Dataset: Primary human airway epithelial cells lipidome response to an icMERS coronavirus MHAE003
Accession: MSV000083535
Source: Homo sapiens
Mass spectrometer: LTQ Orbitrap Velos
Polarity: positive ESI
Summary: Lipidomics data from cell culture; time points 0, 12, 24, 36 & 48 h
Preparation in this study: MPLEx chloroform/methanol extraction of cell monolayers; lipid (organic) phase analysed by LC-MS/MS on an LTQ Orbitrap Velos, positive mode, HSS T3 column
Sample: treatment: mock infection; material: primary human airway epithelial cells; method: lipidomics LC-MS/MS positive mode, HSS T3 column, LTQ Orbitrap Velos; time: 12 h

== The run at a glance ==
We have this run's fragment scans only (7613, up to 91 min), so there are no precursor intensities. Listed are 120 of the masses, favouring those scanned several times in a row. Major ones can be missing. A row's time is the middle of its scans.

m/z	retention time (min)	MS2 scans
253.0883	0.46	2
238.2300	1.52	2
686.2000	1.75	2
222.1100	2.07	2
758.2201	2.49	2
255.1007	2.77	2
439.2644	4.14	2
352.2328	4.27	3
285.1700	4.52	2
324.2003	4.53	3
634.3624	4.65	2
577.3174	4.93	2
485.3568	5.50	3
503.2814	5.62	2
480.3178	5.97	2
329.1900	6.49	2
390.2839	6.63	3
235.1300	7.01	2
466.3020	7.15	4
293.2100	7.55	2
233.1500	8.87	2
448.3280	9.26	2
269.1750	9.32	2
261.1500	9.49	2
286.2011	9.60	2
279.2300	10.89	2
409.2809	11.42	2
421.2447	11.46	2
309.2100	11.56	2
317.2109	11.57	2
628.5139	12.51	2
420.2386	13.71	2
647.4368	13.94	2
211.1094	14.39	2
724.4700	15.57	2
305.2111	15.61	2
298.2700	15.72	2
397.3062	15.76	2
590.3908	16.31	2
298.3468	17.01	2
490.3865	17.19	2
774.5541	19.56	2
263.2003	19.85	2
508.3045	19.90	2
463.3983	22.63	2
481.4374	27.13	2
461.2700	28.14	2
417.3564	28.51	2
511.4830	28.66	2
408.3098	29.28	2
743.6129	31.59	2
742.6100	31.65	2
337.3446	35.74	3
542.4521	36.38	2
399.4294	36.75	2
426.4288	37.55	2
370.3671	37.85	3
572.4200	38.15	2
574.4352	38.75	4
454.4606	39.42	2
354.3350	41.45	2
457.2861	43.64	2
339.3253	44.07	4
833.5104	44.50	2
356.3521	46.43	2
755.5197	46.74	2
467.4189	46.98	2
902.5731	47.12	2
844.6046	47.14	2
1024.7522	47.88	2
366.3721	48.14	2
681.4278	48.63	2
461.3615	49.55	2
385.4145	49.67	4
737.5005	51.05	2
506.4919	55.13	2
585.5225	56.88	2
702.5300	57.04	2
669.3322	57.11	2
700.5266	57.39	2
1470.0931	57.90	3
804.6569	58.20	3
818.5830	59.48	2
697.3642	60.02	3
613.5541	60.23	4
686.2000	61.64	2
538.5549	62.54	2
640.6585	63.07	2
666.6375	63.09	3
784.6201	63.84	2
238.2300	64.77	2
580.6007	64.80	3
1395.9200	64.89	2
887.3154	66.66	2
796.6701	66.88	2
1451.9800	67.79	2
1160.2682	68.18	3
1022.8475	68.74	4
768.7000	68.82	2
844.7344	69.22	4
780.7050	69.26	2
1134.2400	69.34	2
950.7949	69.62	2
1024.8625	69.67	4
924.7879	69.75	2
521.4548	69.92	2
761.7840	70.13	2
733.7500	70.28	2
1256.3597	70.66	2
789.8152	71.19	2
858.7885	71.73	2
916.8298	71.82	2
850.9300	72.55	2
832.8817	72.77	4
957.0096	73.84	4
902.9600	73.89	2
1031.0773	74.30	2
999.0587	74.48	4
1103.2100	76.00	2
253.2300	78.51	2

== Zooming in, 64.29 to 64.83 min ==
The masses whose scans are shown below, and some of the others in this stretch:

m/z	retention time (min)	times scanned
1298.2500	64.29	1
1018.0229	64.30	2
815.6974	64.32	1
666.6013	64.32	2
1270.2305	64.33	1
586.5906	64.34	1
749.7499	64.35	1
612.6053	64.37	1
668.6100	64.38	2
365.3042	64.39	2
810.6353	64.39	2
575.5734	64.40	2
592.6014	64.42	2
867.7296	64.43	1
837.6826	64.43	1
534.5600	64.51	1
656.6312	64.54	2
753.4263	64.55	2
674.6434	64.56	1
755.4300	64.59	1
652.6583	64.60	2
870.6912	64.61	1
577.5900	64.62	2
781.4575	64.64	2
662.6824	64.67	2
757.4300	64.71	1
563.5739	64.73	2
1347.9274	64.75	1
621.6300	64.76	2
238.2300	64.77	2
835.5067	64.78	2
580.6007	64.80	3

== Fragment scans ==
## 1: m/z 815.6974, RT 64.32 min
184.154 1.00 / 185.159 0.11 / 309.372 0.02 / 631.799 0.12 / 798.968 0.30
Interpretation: Best ion formula, uncertain: C47H96N2O6P+. Much of the strong signal is not assigned to this ion.

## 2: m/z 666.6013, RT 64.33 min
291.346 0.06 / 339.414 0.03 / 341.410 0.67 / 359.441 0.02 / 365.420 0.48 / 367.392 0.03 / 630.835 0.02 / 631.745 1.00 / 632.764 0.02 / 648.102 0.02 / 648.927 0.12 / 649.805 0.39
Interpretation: Ion formula C41H80NO5+; adduct and structure open. This scan alone may not settle the call. Much of the strong signal is not assigned to this ion.

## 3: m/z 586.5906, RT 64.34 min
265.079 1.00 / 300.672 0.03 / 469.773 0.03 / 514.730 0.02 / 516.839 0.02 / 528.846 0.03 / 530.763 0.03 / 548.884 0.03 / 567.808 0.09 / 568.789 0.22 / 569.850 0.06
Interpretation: Best ion formula, uncertain: C40H76NO+. Another ion of the same compound would help confirm this.

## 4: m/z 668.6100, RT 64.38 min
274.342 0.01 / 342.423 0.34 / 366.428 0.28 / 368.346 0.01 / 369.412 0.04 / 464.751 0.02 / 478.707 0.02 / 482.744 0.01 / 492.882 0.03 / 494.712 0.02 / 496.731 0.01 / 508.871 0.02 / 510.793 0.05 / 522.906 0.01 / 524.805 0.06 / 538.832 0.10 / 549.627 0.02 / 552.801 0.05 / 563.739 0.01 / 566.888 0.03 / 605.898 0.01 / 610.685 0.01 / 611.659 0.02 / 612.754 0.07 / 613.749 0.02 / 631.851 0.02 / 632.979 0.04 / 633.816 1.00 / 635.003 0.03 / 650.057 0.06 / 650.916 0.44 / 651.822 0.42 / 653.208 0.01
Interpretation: Best ion formula, uncertain: C41H80NO5+. What was isolated is the M+2 isotope of that ion.

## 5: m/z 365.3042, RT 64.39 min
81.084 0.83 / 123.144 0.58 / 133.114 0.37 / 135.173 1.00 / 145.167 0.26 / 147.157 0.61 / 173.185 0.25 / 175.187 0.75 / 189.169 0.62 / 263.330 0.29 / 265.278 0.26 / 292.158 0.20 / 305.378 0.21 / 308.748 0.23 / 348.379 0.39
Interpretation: Ion formula C23H41O3+; adduct and structure open. This scan alone may not settle the call. Much of the strong signal is not assigned to this ion.

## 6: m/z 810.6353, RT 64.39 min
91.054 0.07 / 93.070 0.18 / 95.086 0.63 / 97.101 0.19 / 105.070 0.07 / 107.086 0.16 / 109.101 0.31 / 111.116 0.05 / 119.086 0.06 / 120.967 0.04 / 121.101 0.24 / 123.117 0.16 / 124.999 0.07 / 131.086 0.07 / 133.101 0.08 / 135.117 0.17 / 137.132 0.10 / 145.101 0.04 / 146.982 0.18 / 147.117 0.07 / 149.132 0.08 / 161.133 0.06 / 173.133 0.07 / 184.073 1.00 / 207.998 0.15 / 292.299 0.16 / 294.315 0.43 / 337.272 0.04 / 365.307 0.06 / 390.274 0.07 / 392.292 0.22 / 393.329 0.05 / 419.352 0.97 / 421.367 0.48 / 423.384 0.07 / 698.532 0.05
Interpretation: C47H89NO7P+; most likely C47H88NO7P as [M+H]+. No structure assigned. Confidence 0.95. Likely class: Glycerophospholipids.
Assigned peaks:
423.384: C27H51O3+
421.367: C27H49O3+
419.352: C27H47O3+
390.274: C20H41NO4P+
337.272: C21H37O3+
294.315: C20H40N+
292.299: C20H38N+
184.073: C5H15NO4P+
173.133: C13H17+
161.133: C12H17+
149.132: C11H17+
147.117: C11H15+
137.132: C10H17+
135.117: C10H15+
133.101: C10H13+
131.086: C10H11+
124.999: C2H6O4P+
123.117: C9H15+
121.101: C9H13+
119.086: C9H11+
111.116: C8H15+
109.101: C8H13+
107.086: C8H11+
105.070: C8H9+
97.101: C7H13+
95.086: C7H11+
93.070: C7H9+
91.054: C7H7+

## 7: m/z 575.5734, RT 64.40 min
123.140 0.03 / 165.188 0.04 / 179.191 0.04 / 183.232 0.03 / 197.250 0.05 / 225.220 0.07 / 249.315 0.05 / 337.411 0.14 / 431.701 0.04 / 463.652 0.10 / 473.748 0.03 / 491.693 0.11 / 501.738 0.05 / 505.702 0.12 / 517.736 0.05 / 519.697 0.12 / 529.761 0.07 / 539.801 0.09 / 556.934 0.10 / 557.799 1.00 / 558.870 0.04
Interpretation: Ion formula C39H75O2+; adduct and structure open. Another ion of the same compound would help confirm this. Much of the strong signal is not assigned to this ion.

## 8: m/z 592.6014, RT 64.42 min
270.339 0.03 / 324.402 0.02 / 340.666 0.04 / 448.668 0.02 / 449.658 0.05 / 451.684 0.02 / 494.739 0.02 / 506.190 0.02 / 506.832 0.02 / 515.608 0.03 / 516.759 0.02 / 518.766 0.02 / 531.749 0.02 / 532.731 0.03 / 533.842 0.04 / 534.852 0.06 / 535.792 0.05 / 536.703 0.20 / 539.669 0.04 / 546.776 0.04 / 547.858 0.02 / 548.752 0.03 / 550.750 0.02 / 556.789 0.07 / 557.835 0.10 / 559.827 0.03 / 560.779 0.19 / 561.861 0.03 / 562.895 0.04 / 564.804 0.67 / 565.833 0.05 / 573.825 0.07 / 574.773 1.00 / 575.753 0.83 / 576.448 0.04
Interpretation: Ion formula C39H78NO2+; adduct and structure open. This scan alone may not settle the call.

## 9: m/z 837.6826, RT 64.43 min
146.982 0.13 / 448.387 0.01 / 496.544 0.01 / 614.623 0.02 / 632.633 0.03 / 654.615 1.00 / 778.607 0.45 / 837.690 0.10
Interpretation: Probably SM 42:1;O2, C47H95N2O6P, as [M+Na]+. Confidence 0.83.
Assigned peaks:
837.690: C47H95N2NaO6P+ precursor
778.607: C44H86NNaO6P+ loss of C3H9N
146.982: C2H5NaO4P+

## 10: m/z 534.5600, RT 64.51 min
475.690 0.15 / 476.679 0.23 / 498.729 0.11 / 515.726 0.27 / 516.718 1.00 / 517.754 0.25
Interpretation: Ion formula C36H72NO+; adduct and structure open. This scan alone may not settle the call.

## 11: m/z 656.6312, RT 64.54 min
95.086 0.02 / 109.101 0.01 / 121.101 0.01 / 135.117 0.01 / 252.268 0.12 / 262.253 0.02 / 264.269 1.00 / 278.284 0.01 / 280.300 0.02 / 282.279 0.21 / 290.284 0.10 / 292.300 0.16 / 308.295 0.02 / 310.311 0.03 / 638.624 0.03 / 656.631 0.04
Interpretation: ceramide; Cer 18:1;O2/26:2; C44H83NO3; [M+H-H2O]+. Double-bond positions are not determined.
Assigned peaks:
656.631: C44H82NO2+ precursor
292.300: C20H38N+
290.284: C20H36N+
282.279: C18H36NO+
264.269: C18H34N+
252.268: C17H34N+

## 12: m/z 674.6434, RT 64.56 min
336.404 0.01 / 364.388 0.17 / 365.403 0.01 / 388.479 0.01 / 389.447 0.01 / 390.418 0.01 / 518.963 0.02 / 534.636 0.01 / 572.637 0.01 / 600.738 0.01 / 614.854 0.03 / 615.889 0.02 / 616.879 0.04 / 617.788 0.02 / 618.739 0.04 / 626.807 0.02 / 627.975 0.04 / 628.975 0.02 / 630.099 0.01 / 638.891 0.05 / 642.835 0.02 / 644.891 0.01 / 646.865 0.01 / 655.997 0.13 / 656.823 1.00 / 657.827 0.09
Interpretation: Best ion formula, uncertain: C44H84NO3+. This scan alone may not settle the call.

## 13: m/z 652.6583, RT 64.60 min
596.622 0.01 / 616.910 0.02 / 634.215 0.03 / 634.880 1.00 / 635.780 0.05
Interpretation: Ion formula C42H86NO3+; adduct and structure open. This scan alone may not settle the call. Much of the strong signal is not assigned to this ion.

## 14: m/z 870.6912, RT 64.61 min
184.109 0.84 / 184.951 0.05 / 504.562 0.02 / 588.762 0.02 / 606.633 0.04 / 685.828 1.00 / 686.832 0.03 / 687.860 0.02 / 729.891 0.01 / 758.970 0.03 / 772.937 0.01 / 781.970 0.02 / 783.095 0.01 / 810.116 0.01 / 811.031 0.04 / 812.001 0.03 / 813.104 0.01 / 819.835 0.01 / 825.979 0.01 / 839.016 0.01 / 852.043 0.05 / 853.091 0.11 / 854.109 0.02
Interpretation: Best ion formula, uncertain: C50H97NO8P+. This scan alone may not settle the call.

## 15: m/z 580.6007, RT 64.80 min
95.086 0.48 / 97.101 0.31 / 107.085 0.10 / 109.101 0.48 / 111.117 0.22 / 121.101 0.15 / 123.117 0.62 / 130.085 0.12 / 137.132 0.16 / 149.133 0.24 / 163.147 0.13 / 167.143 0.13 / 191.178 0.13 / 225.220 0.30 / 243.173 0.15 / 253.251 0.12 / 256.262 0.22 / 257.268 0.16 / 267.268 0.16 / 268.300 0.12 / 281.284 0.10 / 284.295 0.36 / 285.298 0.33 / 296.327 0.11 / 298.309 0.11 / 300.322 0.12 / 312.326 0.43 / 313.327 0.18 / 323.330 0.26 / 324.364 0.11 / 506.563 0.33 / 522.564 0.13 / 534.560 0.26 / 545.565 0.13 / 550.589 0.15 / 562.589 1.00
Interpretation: C38H78NO2+; most likely C38H77NO2 as [M+H]+. No structure assigned. Confidence 0.91.
Assigned peaks:
562.589: C38H76NO+ loss of H2O
550.589: C37H76NO+ loss of CH2O
545.565: C38H73O+ loss of H2O + NH3
534.560: C36H72NO+ loss of C2H6O
522.564: C35H72NO+ loss of C3H6O
506.563: C35H72N+ loss of C3H6O2
324.364: C22H46N+
323.330: C22H43O+
312.326: C20H42NO+
298.309: C19H40NO+
284.295: C18H38NO+
281.284: C19H37O+
268.300: C18H38N+
267.268: C18H35O+
256.262: C16H34NO+
253.251: C17H33O+
225.220: C15H29O+
191.178: C14H23+
167.143: C11H19O+
163.147: C12H19+
149.133: C11H17+
137.132: C10H17+
130.085: C6H12NO2+
123.117: C9H15+
121.101: C9H13+
111.117: C8H15+
109.101: C8H13+
107.085: C8H11+
97.101: C7H13+
95.086: C7H11+

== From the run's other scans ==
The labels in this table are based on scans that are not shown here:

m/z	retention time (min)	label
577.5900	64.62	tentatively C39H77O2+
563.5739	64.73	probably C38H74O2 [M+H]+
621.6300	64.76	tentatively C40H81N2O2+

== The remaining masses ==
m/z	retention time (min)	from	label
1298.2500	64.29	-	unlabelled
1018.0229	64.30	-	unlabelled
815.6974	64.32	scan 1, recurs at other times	tentatively C47H96N2O6P+ (the spectrum may be mixed) (perhaps background, or a peak's tail)
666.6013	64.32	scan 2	probably C41H80NO5+ (the spectrum may be mixed)
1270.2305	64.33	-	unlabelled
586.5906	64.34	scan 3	tentatively C40H76NO+
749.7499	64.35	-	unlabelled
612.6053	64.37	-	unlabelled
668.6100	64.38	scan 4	perhaps an isotope peak of C41H80NO5+
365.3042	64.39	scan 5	probably C23H41O3+ (the spectrum may be mixed)
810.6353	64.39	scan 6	probably C47H88NO7P [M+H]+
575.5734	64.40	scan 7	probably C39H75O2+ (the spectrum may be mixed)
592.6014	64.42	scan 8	probably C39H78NO2+
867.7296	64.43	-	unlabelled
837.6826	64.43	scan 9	likely SM 42:1;O2, C47H95N2O6P [M+Na]+
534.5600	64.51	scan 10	probably C36H72NO+
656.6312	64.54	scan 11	Cer 18:1;O2/26:2, C44H83NO3 [M+H-H2O]+
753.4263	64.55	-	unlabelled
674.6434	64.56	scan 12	tentatively C44H84NO3+
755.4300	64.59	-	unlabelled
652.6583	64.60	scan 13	probably C42H86NO3+ (the spectrum may be mixed)
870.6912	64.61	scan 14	tentatively C50H97NO8P+
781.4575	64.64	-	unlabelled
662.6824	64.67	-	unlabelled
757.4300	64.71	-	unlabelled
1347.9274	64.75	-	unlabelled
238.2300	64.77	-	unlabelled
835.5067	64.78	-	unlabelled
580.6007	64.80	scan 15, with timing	probably [M+NH4]+ of the molecule that gives 563.5739 (C38H74O2)

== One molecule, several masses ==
- At 64.73 min, 2 masses probably come from one molecule, C38H74O2: 563.5739 [M+H]+ and 580.6007 [M+NH4]+.